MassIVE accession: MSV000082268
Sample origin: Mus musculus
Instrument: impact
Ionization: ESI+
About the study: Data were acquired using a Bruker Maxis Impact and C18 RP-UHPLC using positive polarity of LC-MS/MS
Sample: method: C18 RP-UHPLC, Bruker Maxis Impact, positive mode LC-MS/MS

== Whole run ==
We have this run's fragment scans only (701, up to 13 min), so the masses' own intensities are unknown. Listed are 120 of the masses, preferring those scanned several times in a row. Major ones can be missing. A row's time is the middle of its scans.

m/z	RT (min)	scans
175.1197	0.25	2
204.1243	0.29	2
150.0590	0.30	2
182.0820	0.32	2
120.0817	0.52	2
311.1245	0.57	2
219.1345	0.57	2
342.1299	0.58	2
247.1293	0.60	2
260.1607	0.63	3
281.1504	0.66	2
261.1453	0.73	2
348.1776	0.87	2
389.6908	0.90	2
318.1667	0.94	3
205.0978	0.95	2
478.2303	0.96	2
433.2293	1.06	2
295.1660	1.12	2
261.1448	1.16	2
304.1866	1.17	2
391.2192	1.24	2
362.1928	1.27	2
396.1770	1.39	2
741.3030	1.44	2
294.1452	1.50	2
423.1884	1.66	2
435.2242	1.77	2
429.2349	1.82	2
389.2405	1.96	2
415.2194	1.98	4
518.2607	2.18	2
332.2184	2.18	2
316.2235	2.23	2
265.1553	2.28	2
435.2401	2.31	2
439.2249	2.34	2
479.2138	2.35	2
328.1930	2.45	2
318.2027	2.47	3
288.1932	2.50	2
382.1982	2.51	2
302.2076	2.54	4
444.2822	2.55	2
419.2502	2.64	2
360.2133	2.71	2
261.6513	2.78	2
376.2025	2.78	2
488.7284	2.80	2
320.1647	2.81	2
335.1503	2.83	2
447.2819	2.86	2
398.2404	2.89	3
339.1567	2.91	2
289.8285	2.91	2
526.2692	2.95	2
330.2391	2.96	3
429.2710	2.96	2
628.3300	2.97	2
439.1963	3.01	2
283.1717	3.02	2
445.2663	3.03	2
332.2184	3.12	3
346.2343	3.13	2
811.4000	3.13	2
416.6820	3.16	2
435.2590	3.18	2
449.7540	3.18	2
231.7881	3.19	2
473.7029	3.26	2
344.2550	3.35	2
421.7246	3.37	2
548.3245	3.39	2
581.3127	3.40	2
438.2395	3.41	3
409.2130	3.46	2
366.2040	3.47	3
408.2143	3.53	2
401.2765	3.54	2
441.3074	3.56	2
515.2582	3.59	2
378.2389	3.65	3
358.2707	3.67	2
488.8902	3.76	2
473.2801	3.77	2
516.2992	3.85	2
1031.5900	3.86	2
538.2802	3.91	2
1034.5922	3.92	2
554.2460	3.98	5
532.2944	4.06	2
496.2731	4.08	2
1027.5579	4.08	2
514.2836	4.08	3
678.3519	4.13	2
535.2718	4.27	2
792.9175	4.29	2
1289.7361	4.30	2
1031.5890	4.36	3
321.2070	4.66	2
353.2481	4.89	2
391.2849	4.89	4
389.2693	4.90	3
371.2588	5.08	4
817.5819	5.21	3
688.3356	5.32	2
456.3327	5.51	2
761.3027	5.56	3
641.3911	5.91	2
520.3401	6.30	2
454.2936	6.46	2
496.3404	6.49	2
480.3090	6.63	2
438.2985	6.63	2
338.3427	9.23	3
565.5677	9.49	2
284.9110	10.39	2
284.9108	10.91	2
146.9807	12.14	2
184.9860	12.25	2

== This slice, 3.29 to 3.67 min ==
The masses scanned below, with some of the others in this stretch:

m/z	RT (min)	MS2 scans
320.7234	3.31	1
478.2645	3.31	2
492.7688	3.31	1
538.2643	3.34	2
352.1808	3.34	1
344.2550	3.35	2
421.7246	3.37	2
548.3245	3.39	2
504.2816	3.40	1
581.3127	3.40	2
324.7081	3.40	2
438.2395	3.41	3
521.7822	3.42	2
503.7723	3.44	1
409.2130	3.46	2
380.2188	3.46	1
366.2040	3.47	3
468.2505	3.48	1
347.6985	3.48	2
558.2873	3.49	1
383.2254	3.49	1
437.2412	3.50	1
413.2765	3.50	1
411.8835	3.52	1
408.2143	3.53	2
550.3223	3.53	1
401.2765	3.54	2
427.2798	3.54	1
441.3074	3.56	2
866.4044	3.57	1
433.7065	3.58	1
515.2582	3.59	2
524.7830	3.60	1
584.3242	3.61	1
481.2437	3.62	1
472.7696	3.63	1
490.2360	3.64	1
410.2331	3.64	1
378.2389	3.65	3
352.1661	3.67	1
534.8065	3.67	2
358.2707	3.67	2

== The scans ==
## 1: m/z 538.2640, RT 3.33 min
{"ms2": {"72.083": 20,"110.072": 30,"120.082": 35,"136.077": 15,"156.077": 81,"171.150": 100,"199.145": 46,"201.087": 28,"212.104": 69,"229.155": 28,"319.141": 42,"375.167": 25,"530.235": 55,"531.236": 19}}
By mass alone: 156.077 C6H10N3O2+.

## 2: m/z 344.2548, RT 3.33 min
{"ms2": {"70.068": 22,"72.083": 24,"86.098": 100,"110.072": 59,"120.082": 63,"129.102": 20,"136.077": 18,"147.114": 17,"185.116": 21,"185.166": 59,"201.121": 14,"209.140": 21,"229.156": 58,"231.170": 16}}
Likely formula C17H33N3O4 ([M+H]+, ion C17H34N3O4+). Estimated probability 0.94.
Annotated peaks:
- 110.072: C5H8N3+
- 147.114: C6H15N2O2+
- 185.166: C10H21N2O+
- 229.156: C11H21N2O3+

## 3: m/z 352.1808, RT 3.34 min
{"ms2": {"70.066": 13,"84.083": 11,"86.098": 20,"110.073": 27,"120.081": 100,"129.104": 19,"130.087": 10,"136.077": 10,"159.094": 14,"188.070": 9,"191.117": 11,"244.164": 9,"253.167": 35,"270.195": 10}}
By mass alone: 130.087 C6H12NO2+.

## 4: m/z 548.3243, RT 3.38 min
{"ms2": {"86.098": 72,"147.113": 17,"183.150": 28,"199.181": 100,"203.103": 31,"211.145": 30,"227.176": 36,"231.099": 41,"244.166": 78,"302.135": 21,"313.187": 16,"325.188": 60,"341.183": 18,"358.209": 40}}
By mass alone: 147.113 C6H15N2O2+.

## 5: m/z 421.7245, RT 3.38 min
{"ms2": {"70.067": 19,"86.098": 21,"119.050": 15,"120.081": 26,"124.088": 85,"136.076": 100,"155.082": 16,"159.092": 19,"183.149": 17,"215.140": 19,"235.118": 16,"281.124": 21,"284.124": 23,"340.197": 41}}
By mass alone: 159.092 C10H11N2+, 155.082 C7H11N2O2+. Possible markers: 159.092 (tryptophan immonium).

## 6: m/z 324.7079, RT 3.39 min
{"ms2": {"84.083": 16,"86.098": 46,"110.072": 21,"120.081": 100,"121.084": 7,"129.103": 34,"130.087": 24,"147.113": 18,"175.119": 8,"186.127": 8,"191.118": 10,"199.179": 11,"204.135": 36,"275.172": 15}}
Unassigned.

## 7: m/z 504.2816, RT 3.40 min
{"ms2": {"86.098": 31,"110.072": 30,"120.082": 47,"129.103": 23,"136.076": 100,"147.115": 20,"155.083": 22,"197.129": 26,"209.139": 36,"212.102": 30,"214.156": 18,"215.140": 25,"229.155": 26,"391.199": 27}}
Likely formula C25H37N5O6 ([M+H]+, ion C25H38N5O6+). A better scan would help confirm this. Estimated probability 0.88.
Annotated peaks:
- 110.072: C5H8N3+
- 155.083: C7H11N2O2+
- 197.129: C10H17N2O2+
- 209.139: C9H21O5+
- 214.156: C10H20N3O2+
- 215.140: C10H19N2O3+
- 229.155: C11H21N2O3+
- 391.199: C19H27N4O5+

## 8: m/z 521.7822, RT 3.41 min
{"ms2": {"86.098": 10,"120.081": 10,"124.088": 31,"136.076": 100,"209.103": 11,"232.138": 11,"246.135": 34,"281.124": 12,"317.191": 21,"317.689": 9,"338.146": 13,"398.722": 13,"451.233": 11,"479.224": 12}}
Not annotated.

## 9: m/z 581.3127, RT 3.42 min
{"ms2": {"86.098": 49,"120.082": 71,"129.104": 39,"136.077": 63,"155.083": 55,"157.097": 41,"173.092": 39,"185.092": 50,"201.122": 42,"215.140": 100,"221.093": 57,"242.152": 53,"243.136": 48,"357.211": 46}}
By mass alone: 173.092 C7H13N2O3+, 155.083 C7H11N2O2+.

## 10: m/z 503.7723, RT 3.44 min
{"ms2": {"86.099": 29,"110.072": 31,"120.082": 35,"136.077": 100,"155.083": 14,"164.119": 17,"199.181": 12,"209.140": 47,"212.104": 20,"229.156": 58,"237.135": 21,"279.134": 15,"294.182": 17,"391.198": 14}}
No confident match or formula.

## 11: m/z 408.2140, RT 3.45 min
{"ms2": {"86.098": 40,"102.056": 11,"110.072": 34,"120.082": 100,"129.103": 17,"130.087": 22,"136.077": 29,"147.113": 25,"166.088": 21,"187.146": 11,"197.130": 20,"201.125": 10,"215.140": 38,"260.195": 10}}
Likely formula C20H29N3O6 ([M+H]+, ion C20H30N3O6+). Estimated probability 0.99.
Annotated peaks:
- 102.056: C4H8NO2+
- 110.072: C5H8N3+
- 130.087: C6H12NO2+
- 147.113: C6H15N2O2+
- 166.088: C9H12NO2+
- 187.146: C9H19N2O2+
- 197.130: C10H17N2O2+
- 201.125: C9H17N2O3+
- 215.140: C10H19N2O3+
Candidates for C20H29N3O6 [M+H]+, with the chance of each:
- Glu-Ile-Phe, CCC(C)C(NC(=O)C(N)CCC(=O)O)C(=O)NC(Cc1ccccc1)C(=O)O (10%)
- Glu-Leu-Phe, CC(C)CC(NC(=O)C(N)CCC(=O)O)C(=O)NC(Cc1ccccc1)C(=O)O (5%)
- Glu-Phe-Leu, CC(C)CC(NC(=O)C(Cc1ccccc1)NC(=O)C(N)CCC(=O)O)C(=O)O (4%)
- Glu-Phe-Ile, CCC(C)C(NC(=O)C(Cc1ccccc1)NC(=O)C(N)CCC(=O)O)C(=O)O (3%)
- none of these (78%)

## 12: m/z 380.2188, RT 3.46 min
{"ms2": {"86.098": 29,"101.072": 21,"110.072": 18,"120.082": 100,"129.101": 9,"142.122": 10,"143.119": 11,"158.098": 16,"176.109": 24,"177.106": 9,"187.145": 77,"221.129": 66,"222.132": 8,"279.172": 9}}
Tentatively Thr-Leu-Phe, CC(C)CC(NC(=O)C(N)C(C)O)C(=O)NC(Cc1ccccc1)C(=O)O or a related isomer (C19H29N3O5, [M+H]+). Estimated probability 0.52.
Annotated peaks:
- 101.072: C4H9N2O+
- 110.072: C5H8N3+
- 142.122: C8H16NO+
- 143.119: C7H15N2O+
- 158.098: C11H12N+
- 187.145: C9H19N2O2+
- 221.129: C12H17N2O2+
- 279.172: C15H23N2O3+
Candidates for C19H29N3O5 [M+H]+, with the chance of each:
- Thr-Leu-Phe, CC(C)CC(NC(=O)C(N)C(C)O)C(=O)NC(Cc1ccccc1)C(=O)O (9%)
- Thr-Phe-Leu, CC(C)CC(NC(=O)C(Cc1ccccc1)NC(=O)C(N)C(C)O)C(=O)O (6%)
- Thr-Phe-Ile, CCC(C)C(NC(=O)C(Cc1ccccc1)NC(=O)C(N)C(C)O)C(=O)O (4%)
- Thr-Ile-Phe, CCC(C)C(NC(=O)C(N)C(C)O)C(=O)NC(Cc1ccccc1)C(=O)O (4%)
- none of these (77%)

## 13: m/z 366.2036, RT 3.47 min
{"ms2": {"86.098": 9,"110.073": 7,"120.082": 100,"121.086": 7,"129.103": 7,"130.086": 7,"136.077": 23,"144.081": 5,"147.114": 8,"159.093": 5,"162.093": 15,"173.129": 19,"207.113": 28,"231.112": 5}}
Likely formula C18H27N3O5 ([M+H]+, ion C18H28N3O5+). Estimated probability 0.94.
Annotated peaks:
- 130.086: C6H12NO2+
- 144.081: C10H10N+
- 147.114: C6H15N2O2+
- 162.093: C10H12NO+
- 173.129: C8H17N2O2+
- 207.113: C11H15N2O2+
Candidates for C18H27N3O5 [M+H]+, with the chance of each:
- Ser-Phe-Leu, CC(C)CC(NC(=O)C(Cc1ccccc1)NC(=O)C(N)CO)C(=O)O (23%)
- Ser-Phe-Ile, CCC(C)C(NC(=O)C(Cc1ccccc1)NC(=O)C(N)CO)C(=O)O (15%)
- none of these (62%)

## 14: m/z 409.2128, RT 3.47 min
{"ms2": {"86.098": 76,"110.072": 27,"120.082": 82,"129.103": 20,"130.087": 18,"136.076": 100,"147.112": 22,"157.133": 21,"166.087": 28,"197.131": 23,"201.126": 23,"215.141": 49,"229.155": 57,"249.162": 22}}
By mass alone: 130.087 C6H12NO2+.

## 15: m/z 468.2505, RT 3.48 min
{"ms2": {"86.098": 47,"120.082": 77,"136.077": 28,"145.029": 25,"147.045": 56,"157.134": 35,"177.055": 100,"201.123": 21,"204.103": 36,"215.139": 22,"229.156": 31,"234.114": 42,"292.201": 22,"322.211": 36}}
Likely formula C26H33N3O5 ([M+H]+, ion C26H34N3O5+). Estimated probability 0.96.
Annotated peaks:
- 145.029: C9H5O2+
- 147.045: C9H7O2+
- 157.134: C8H17N2O+
- 177.055: C10H9O3+
- 201.123: C9H17N2O3+
- 204.103: C12H14NO2+
- 215.139: C10H19N2O3+
- 229.156: C11H21N2O3+
- 234.114: C13H16NO3+
Candidates for C26H33N3O5 [M+H]+, with the chance of each:
- COc1cc(C=CC(=O)NCCCN(CCCCN)C(=O)C=Cc2ccc(O)cc2)ccc1O (10%)
- COc1cc(C=CC(=O)N(CCCCN)CCCNC(=O)C=Cc2ccc(O)cc2)ccc1O (7%)
- COc1cc(C=CC(=O)N(CCCN)CCCCNC(=O)C=Cc2ccc(O)cc2)ccc1O (7%)
- COc1cc(C=CC(=O)NCCCNCCCCNC(=O)C=Cc2ccc(O)cc2)ccc1O (7%)
- COc1cc(C=CC(=O)NCCCCNCCCNC(=O)C=Cc2ccc(O)cc2)ccc1O (6%)
- none of these (63%)

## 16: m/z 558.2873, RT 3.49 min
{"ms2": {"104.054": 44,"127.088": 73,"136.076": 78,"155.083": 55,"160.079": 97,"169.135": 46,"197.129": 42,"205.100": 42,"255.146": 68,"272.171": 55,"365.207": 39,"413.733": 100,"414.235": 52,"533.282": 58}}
By mass alone: 169.135 C9H17N2O+, 127.088 C6H11N2O+.

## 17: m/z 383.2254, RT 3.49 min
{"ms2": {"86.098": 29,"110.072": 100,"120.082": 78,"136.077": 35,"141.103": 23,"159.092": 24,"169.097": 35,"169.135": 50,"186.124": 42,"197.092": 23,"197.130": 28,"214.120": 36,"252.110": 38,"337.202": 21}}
By mass alone: 169.135 C9H17N2O+, 159.092 C10H11N2+, 110.072 C5H8N3+. Possible markers: 159.092 (tryptophan immonium), 110.072 (histidine immonium).

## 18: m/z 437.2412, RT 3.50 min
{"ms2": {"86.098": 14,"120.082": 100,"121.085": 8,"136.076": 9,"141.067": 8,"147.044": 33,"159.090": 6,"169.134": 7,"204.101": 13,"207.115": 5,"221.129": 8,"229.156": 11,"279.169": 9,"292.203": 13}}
Likely formula C21H32N4O6 ([M+H]+, ion C21H33N4O6+). A better scan would help confirm this. Estimated probability 0.74.
Annotated peaks:
- 141.067: C6H9N2O2+
- 147.044: C9H7O2+
- 169.134: C9H17N2O+
- 204.101: C10H12N4O+•
- 221.129: C12H17N2O2+
- 229.156: C11H21N2O3+
- 292.203: C16H26N3O2+

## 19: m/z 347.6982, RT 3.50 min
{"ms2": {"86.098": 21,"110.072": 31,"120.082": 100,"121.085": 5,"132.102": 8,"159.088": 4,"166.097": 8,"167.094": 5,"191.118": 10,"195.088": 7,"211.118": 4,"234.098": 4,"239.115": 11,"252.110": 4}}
No annotation.

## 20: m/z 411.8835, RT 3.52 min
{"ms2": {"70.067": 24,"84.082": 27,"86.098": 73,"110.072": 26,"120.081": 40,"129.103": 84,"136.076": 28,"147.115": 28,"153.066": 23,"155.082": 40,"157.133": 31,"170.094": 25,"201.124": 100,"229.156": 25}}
By mass alone: 110.072 C5H8N3+. Possible markers: 110.072 (histidine immonium).

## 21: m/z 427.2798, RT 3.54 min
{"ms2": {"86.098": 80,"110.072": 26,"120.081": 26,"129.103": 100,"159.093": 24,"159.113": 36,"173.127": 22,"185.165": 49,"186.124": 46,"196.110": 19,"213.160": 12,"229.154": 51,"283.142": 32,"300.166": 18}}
Unassigned.

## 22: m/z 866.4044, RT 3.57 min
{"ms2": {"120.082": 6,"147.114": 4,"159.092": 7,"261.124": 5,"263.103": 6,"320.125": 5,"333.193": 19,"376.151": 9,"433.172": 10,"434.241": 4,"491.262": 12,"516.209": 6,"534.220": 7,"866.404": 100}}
Tentative composition C41H56N9O12+. Estimated probability 0.64.
Annotated peaks:
- 147.114: C6H15N2O2+
- 159.092: C10H11N2+
- 261.124: C14H17N2O3+
- 263.103: C13H15N2O4+
- 320.125: C15H18N3O5+
- 866.404: C41H56N9O12+ (precursor)

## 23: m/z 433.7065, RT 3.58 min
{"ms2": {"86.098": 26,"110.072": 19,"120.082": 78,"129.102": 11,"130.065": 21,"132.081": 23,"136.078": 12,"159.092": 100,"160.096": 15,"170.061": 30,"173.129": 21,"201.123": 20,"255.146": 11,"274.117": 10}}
By mass alone: 159.092 C10H11N2+, 132.081 C9H10N+, 130.065 C9H8N+. Possible markers: 159.092 (tryptophan immonium), 130.065 (indole methylene).

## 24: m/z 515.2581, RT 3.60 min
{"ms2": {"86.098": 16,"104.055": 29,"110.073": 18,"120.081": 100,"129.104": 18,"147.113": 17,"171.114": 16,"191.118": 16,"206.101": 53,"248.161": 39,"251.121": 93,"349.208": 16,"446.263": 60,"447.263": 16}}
Tentative formulas, best first: C28H39N2O5S+, score 0.13. By mass alone: 147.113 C6H15N2O2+.

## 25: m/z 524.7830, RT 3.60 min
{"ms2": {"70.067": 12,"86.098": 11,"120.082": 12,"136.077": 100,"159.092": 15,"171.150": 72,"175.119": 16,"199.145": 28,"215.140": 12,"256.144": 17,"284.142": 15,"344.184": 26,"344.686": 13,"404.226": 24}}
By mass alone: 171.150 C9H19N2O+, 159.092 C10H11N2+. Possible markers: 159.092 (tryptophan immonium).

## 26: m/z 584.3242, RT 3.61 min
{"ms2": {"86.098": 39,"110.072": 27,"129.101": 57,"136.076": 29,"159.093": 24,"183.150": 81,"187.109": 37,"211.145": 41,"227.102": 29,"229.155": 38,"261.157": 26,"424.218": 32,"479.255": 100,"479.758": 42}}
No annotation.

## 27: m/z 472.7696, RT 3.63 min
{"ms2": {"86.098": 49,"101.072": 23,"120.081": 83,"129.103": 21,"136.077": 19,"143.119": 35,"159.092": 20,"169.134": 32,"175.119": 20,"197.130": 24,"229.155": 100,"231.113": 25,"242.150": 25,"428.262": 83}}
By mass alone: 159.092 C10H11N2+, 143.119 C7H15N2O+, 101.072 C4H9N2O+. Possible markers: 159.092 (tryptophan immonium).

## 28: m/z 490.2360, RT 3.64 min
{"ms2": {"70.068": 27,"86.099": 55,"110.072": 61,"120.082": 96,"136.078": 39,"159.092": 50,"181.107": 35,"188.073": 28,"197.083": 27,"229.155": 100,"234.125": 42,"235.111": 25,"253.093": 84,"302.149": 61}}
By mass alone: 159.092 C10H11N2+. Possible markers: 159.092 (tryptophan immonium).

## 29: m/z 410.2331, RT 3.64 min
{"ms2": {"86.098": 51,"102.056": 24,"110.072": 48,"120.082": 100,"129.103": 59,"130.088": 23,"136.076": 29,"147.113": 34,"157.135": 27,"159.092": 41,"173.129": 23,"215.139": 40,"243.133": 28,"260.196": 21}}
By mass alone: 159.092 C10H11N2+, 157.135 C8H17N2O+, 147.113 C6H15N2O2+, 102.056 C4H8NO2+. Possible markers: 159.092 (tryptophan immonium).

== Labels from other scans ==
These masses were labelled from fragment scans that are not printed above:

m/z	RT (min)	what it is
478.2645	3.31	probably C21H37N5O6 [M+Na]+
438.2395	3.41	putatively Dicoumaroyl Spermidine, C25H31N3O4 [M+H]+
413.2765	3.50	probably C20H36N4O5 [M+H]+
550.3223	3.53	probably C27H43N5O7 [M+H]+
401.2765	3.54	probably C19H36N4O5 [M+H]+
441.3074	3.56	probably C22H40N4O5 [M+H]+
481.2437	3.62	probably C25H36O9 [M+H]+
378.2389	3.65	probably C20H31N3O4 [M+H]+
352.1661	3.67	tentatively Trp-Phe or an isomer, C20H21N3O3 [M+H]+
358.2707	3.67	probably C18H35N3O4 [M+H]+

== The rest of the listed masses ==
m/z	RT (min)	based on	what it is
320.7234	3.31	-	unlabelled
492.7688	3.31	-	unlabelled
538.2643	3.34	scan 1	unlabelled
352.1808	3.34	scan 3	unlabelled
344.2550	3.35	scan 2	probably C17H33N3O4 [M+H]+
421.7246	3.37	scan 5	unlabelled
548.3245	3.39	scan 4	unlabelled
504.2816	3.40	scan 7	probably C25H37N5O6 [M+H]+
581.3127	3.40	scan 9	unlabelled
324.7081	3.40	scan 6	unlabelled
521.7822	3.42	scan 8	unlabelled
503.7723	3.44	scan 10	unlabelled
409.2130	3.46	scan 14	unlabelled
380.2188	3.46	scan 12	tentatively Thr-Leu-Phe or an isomer, C19H29N3O5 [M+H]+
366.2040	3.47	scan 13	probably C18H27N3O5 [M+H]+
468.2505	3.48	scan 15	probably C26H33N3O5 [M+H]+
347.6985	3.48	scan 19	unlabelled
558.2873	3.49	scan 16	unlabelled
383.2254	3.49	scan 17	unlabelled
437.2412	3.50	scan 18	probably C21H32N4O6 [M+H]+
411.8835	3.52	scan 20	unlabelled
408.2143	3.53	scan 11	probably C20H29N3O6 [M+H]+
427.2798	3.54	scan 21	unlabelled
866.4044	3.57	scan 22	tentatively C41H56N9O12+
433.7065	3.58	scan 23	unlabelled
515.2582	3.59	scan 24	unlabelled
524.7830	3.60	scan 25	unlabelled
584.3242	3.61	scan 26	unlabelled
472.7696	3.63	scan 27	unlabelled
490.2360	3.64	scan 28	unlabelled
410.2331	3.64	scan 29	unlabelled
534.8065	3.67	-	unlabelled